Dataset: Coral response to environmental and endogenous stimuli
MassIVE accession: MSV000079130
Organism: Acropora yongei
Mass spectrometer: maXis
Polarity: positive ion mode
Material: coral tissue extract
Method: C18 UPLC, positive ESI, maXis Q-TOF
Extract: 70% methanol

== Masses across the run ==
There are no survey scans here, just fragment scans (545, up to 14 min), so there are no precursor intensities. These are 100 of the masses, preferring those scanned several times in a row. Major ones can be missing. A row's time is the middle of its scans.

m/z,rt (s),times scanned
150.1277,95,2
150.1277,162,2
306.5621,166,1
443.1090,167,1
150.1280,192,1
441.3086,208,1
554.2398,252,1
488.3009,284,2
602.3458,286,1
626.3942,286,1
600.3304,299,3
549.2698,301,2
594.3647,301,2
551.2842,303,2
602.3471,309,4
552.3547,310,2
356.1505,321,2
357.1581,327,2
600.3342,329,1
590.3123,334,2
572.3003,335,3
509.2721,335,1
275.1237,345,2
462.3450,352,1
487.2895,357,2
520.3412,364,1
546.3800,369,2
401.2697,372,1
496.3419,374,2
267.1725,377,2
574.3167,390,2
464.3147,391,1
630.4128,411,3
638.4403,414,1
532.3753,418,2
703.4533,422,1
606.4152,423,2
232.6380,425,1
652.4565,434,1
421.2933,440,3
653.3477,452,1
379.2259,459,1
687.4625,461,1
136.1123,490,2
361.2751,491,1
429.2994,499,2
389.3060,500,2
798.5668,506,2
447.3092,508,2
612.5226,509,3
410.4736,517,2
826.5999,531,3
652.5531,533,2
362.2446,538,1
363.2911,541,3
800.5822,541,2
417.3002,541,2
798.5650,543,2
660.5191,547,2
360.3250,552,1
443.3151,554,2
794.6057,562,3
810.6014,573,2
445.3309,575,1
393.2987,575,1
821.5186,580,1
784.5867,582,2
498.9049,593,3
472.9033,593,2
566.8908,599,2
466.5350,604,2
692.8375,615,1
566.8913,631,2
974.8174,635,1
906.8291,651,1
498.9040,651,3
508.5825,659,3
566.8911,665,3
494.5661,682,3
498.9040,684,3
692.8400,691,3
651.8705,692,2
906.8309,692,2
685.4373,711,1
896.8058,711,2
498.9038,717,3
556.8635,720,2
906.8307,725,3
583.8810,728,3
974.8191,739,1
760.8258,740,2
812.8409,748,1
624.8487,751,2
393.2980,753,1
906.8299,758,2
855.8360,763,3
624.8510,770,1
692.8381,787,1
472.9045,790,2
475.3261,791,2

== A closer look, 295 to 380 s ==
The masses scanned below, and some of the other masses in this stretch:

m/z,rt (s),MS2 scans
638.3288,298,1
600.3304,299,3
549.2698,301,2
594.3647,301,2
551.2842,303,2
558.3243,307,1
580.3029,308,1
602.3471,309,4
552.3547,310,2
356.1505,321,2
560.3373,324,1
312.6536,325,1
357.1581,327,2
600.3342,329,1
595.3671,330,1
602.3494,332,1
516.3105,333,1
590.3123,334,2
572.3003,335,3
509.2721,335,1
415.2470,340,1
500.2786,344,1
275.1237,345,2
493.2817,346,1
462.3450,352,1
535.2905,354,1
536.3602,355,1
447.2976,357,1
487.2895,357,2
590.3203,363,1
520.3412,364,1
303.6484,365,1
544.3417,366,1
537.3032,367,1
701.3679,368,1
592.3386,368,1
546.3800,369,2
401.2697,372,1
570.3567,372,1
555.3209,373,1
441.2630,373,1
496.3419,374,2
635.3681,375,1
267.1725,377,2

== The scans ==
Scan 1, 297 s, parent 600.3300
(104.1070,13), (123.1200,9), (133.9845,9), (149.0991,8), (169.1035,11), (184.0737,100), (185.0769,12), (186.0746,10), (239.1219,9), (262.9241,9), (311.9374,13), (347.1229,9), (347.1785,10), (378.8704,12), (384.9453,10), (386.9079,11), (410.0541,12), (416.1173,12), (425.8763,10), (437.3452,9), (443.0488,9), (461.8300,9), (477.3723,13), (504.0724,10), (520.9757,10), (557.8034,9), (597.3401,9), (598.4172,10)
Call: Ion formula probably C30H51NO9P+. Confidence 0.80.
Peak assignments:
104.1070: C5H14NO+
186.0746: C8H12NO4+
347.1229: C15H24O7P+
347.1785: C20H28O3P+

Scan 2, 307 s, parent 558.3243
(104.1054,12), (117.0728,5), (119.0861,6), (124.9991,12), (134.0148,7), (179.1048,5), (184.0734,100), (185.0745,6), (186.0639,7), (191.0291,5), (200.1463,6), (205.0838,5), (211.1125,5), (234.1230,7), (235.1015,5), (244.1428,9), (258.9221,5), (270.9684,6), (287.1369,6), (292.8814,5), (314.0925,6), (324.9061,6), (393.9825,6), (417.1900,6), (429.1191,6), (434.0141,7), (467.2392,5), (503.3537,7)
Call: Tentatively the lipid PC 20:4 (C28H48NO8P, [M+H]+). This scan alone may not settle the call. Confidence 0.51.
Peak assignments:
104.1054: C5H14NO+
119.0861: C9H11+
124.9991: C2H6O4P+
179.1048: C11H15O2+
184.0734: C5H15NO4P+
205.0838: C12H13O3+
211.1125: C15H15O+
234.1230: C10H21NO3P+

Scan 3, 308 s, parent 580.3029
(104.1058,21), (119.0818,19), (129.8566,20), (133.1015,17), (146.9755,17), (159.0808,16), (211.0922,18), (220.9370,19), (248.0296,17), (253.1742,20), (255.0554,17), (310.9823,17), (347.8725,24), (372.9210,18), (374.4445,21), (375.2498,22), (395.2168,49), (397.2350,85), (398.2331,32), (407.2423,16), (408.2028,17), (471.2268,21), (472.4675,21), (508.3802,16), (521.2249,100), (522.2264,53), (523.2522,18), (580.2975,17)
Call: Appears at about the same time as scan 2, and together they fit one molecule, C28H48NO8P, as [M+H]+ there and [M+Na]+ here. Tentatively the lipid PC 20:4 (C28H48NO8P, [M+Na]+). This ion alone may not settle the call. Confidence 0.51.
Peak assignments:
104.1058: C5H14NO+
133.1015: C10H13+
159.0808: C11H11O+
211.0922: C9H16NaO4+
521.2249: C25H39NaO8P+ loss of C3H9N
522.2264: C24H38NNaO8P+ loss of C4H10
580.2975: precursor

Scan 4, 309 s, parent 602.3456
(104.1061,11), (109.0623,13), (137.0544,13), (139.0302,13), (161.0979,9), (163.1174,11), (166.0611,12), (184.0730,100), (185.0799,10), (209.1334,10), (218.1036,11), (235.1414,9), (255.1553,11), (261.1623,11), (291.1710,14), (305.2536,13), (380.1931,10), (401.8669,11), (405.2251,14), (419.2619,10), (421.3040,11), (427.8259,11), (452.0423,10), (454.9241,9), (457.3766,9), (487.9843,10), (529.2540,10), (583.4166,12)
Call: Ion formula probably C30H53NO9P+. Confidence 0.70.
Peak assignments:
104.1061: C5H14NO+
161.0979: C11H13O+
166.0611: C5H13NO3P+
184.0730: C5H15NO4P+
185.0799: C9H13O4+
209.1334: C16H17+
218.1036: C9H16NO5+
529.2540: C26H42O9P+ loss of C4H11N

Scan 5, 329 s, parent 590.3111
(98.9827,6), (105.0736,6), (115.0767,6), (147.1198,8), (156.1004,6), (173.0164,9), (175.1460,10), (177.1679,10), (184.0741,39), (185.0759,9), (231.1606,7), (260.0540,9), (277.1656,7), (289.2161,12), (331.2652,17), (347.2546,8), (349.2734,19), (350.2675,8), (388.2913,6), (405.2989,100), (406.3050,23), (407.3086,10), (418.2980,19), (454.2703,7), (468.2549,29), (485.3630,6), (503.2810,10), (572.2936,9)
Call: Tentatively the lipid PS 22:3 (C28H48NO10P, [M+H]+). Confidence 0.57.
Peak assignments:
98.9827: H4O4P+
115.0767: C6H11O2+
156.1004: C8H14NO2+
175.1460: C13H19+
231.1606: C12H23O4+
277.1656: C13H25O6+
289.2161: C19H29O2+
331.2652: C22H35O2+
347.2546: C22H35O3+
349.2734: C22H37O3+
350.2675: C21H36NO3+
405.2989: C25H41O4+
418.2980: C25H40NO4+
454.2703: C24H41NO5P+
572.2936: C28H47NO9P+ loss of H2O

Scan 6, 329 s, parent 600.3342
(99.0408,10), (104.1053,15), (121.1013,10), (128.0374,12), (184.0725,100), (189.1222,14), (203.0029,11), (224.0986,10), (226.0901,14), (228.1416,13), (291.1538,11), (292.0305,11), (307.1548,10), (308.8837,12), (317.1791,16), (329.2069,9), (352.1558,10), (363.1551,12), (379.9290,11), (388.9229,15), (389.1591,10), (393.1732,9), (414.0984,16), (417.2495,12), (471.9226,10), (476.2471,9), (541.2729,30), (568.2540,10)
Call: Ion formula probably C30H51NO9P+. This scan alone may not settle the call. Confidence 0.80.
Peak assignments:
104.1053: C5H14NO+
121.1013: C9H13+
184.0725: C5H15NO4P+
307.1548: C17H23O5+
329.2069: C14H34O6P+
352.1558: C14H27NO7P+
363.1551: C16H28O7P+

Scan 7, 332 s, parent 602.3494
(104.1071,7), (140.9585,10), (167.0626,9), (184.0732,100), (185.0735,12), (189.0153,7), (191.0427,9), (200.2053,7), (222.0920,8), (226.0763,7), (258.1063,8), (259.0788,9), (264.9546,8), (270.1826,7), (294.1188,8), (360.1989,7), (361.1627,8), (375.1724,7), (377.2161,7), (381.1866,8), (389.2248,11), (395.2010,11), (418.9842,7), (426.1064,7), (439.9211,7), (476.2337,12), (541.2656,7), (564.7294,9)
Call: Ion formula probably C30H53NO9P+. This scan alone may not settle the call. Confidence 0.72.
Peak assignments:
104.1071: C5H14NO+
140.9585: CH2O6P+
184.0732: C5H15NO4P+
189.0153: C3H10O7P+
222.0920: C15H12NO+
361.1627: C13H30O9P+
395.2010: C21H32O5P+

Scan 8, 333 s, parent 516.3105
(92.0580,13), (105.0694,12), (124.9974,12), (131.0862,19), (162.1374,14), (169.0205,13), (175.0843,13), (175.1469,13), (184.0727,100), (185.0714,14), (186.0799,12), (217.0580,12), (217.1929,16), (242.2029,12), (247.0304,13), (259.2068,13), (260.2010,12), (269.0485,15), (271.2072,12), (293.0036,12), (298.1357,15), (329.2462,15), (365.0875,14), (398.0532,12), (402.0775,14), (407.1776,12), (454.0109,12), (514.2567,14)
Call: Ion formula probably C26H47NO7P+. This scan alone may not settle the call. Confidence 0.76.
Peak assignments:
105.0694: C8H9+
131.0862: C10H11+
175.1469: C13H19+
184.0727: C5H15NO4P+
217.1929: C16H25+
259.2068: C18H27O+
260.2010: C17H26NO+
271.2072: C19H27O+
329.2462: C22H33O2+

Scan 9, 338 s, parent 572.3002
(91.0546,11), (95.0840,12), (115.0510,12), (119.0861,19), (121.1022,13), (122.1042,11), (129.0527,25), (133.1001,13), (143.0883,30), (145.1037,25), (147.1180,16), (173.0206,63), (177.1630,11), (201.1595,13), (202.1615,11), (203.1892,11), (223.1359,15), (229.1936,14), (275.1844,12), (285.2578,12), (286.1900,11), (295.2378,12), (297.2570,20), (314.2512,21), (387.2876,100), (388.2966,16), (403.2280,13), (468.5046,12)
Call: Ion formula probably C28H47NO9P+. This ion alone may not settle the call. Confidence 0.57.
Peak assignments:
91.0546: C7H7+
95.0840: C7H11+
119.0861: C9H11+
121.1022: C9H13+
129.0527: C6H9O3+
133.1001: C10H13+
147.1180: C11H15+
173.0206: C3H10O6P+
177.1630: C13H21+
229.1936: C17H25+
275.1844: C14H27O5+
285.2578: C21H33+
295.2378: C15H36O3P+
297.2570: C22H33+
314.2512: C21H32NO+
387.2876: C25H39O3+
388.2966: C21H43NO3P+

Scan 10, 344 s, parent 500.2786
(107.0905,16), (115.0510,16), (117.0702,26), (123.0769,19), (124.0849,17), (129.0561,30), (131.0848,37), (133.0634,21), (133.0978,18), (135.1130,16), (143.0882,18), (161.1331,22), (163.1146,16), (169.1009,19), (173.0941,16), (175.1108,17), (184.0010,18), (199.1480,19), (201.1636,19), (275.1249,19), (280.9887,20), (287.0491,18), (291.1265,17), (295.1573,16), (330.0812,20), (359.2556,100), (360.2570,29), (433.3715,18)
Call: Ion formula probably C25H43NO7P+. Confidence 0.57.
Peak assignments:
117.0702: C9H9+
129.0561: C6H9O3+
131.0848: C10H11+
133.0634: C9H9O+
161.1331: C12H17+
169.1009: C13H13+
173.0941: C12H13O+
175.1108: C12H15O+
199.1480: C15H19+
201.1636: C15H21+
359.2556: C23H35O3+

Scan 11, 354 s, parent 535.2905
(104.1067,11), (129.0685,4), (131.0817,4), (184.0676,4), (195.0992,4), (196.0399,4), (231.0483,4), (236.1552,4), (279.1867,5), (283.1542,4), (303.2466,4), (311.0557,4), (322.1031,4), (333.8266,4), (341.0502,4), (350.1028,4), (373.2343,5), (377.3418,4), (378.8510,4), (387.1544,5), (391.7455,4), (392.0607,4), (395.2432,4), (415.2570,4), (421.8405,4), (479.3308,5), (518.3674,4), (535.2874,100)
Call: Ion formula probably C27H44NaO9+. This ion alone may not settle the call.

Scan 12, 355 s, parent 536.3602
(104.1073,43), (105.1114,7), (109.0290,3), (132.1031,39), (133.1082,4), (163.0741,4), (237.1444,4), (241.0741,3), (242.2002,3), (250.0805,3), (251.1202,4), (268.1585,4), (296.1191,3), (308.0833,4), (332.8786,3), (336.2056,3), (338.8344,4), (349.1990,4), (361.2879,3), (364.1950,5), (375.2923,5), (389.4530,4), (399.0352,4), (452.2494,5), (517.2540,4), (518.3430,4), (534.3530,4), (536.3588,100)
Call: Tentatively LDGCC 20:5, CCC=CCC=CCC=CCC=CCC=CCCCC(=O)OCC(O)COC(OCC[N+](C)(C)C)C(=O)[O-] or a related isomer (C30H49NO7, [M+H]+). Confidence 0.57.
Peak assignments:
104.1073: C5H14NO+
109.0290: C6H5O2+
132.1031: C6H14NO2+
163.0741: C10H11O2+
349.1990: C20H29O5+
361.2879: C27H37+
518.3430: C30H48NO6+ loss of H2O
Candidates for C30H49NO7 [M+H]+, with the chance of each:
0.13 LDGCC 20:5, CCC=CCC=CCC=CCC=CCC=CCCCC(=O)OCC(O)COC(OCC[N+](C)(C)C)C(=O)[O-]
0.87 not listed

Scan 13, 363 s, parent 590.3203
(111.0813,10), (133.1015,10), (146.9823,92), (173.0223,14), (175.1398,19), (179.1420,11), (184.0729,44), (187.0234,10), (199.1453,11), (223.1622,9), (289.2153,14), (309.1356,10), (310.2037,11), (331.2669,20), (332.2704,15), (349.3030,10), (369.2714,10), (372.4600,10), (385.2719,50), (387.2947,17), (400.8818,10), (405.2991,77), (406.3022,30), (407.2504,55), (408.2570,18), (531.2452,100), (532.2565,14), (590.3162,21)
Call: Tentatively the lipid LPC 22:6 (C30H50NO7P, [M+Na]+). This scan alone may not settle the call. Confidence 0.57.
Peak assignments:
111.0813: C7H11O+
133.1015: C10H13+
331.2669: C22H35O2+
531.2452: C27H41NaO7P+ loss of C3H9N
590.3162: precursor

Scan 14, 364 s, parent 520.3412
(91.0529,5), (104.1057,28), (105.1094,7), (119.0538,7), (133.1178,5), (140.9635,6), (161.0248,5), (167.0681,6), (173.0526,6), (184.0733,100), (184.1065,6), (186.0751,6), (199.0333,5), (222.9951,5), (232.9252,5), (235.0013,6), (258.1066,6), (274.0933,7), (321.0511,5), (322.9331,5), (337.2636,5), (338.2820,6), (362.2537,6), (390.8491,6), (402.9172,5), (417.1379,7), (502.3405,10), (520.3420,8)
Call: Tentatively the lipid LPC 18:2 (C26H50NO7P, [M+H]+). Confidence 0.57.
Peak assignments:
91.0529: C7H7+
104.1057: C5H14NO+
161.0248: C9H5O3+
184.0733: C5H15NO4P+
520.3420: precursor

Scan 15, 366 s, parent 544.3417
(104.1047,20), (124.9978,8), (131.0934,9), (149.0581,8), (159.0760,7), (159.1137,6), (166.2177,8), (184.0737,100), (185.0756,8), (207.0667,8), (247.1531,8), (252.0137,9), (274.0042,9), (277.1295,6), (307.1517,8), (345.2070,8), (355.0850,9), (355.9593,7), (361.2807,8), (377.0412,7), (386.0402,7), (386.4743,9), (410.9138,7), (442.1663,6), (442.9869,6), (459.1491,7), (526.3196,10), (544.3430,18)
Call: Ion formula probably C28H51NO7P+. Confidence 0.82.
Peak assignments:
149.0581: C9H9O2+
207.0667: C11H11O4+
544.3430: precursor

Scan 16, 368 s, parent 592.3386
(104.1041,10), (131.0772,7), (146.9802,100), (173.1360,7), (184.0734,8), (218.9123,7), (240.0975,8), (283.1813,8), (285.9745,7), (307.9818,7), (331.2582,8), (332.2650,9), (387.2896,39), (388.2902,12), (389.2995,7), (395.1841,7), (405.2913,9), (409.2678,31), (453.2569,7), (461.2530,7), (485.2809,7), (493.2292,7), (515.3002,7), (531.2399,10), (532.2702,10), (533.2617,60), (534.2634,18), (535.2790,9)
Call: Ion formula probably C30H52NNaO7P+.

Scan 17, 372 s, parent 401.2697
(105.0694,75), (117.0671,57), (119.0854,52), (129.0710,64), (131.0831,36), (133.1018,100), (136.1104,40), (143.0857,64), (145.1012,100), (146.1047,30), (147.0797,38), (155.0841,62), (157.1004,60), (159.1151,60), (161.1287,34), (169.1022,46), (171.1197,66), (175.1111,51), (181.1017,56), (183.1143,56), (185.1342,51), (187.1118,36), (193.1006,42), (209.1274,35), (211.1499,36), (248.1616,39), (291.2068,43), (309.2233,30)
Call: Ion formula probably C25H37O4+. Confidence 0.66.
Peak assignments:
105.0694: C8H9+
119.0854: C9H11+
129.0710: C10H9+
133.1018: C10H13+
143.0857: C11H11+
145.1012: C11H13+
147.0797: C10H11O+
155.0841: C12H11+
157.1004: C12H13+
159.1151: C12H15+
169.1022: C13H13+
175.1111: C12H15O+
181.1017: C14H13+
185.1342: C14H17+
187.1118: C13H15O+
193.1006: C15H13+
211.1499: C16H19+
309.2233: C22H29O+ loss of C3H8O3
Candidates for C25H36O4 [M+H]+, with the chance of each:
0.19 Ophiobolin A, CC(C)=CC1CC(C)C2(CCC3(C)CC4C(C(=O)CC4(C)O)C(C=O)=CCC32)O1
0.03 Bipolarin C, CC(C)=CC1CC(C)C2(CCC3(C)CC4C(C)=CC(=O)C4C(CO)=CC(O)C32)O1
0.78 not listed

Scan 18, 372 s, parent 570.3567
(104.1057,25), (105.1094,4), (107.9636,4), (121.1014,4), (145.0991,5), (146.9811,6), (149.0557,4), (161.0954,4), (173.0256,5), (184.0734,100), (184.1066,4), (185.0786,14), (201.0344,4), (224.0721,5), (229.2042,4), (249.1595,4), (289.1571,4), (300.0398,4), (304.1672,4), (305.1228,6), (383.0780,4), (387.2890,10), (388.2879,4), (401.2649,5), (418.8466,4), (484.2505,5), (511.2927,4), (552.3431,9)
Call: Likely the lipid LPC 22:5 (C30H52NO7P, [M+H]+). Confidence 0.81.
Peak assignments:
104.1057: C5H14NO+
161.0954: C11H13O+
224.0721: C14H10NO2+
249.1595: C12H26O3P+
387.2890: C25H39O3+
484.2505: C24H39NO7P+ loss of C6H14
552.3431: C30H51NO6P+ loss of H2O

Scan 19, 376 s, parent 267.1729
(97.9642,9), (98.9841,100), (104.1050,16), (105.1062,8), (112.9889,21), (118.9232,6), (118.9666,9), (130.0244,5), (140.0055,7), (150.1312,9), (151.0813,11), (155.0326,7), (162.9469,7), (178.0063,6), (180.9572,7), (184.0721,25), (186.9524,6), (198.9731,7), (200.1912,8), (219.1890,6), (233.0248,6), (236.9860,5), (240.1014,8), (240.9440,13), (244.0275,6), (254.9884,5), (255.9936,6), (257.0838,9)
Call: Ion formula probably C12H28O4P+. Confidence 0.66.
Peak assignments:
98.9841: H4O4P+

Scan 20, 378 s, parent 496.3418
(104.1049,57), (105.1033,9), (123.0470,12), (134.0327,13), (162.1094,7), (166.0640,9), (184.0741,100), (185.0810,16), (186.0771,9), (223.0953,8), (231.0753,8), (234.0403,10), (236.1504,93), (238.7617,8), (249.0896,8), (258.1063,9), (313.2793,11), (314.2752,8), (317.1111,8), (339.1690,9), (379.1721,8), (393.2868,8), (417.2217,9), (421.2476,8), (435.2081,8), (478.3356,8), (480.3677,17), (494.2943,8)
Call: Composition C24H51NO7P+; not identified further.

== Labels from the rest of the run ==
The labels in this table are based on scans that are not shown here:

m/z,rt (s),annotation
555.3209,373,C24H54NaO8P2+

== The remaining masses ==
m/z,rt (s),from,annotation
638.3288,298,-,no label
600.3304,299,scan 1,tentatively C30H51NO9P+
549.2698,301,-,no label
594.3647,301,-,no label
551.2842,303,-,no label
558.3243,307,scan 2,"tentatively PC 20:4, C28H48NO8P [M+H]+"
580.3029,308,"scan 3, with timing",probably [M+Na]+ of the molecule that gives 558.3243 (tentatively PC 20:4)
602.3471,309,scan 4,tentatively C30H53NO9P+
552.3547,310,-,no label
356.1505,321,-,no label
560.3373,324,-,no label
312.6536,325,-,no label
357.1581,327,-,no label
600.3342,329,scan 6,tentatively C30H51NO9P+
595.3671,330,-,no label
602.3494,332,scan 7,tentatively C30H53NO9P+
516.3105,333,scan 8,tentatively C26H47NO7P+
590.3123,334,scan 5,"tentatively PS 22:3, C28H48NO10P [M+H]+"
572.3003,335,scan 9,tentatively C28H47NO9P+
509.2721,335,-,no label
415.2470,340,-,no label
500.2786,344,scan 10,tentatively C25H43NO7P+
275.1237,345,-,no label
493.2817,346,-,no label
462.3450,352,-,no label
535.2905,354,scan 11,tentatively C27H44NaO9+
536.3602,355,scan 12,"tentatively LDGCC 20:5 or an isomer, C30H49NO7 [M+H]+"
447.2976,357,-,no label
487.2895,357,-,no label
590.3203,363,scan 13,"tentatively LPC 22:6, C30H50NO7P [M+Na]+"
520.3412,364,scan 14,"tentatively LPC 18:2, C26H50NO7P [M+H]+"
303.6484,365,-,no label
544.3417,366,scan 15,tentatively C28H51NO7P+
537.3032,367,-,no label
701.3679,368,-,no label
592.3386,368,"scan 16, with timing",probably [M+Na]+ of the molecule that gives 570.3567 (likely LPC 22:5)
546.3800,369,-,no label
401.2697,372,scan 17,tentatively C25H37O4+
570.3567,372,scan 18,"likely LPC 22:5, C30H52NO7P [M+H]+"
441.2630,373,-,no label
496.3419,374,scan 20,probably C24H51NO7P+
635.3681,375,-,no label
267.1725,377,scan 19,tentatively C12H28O4P+

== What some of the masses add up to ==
- At 307 s, 2 masses probably come from one molecule, tentatively PC 20:4 (C28H48NO8P): 558.3243 [M+H]+ and 580.3029 [M+Na]+.
- At 372 s, 2 masses probably come from one molecule, likely LPC 22:5 (C30H52NO7P): 570.3567 [M+H]+ and 592.3386 [M+Na]+.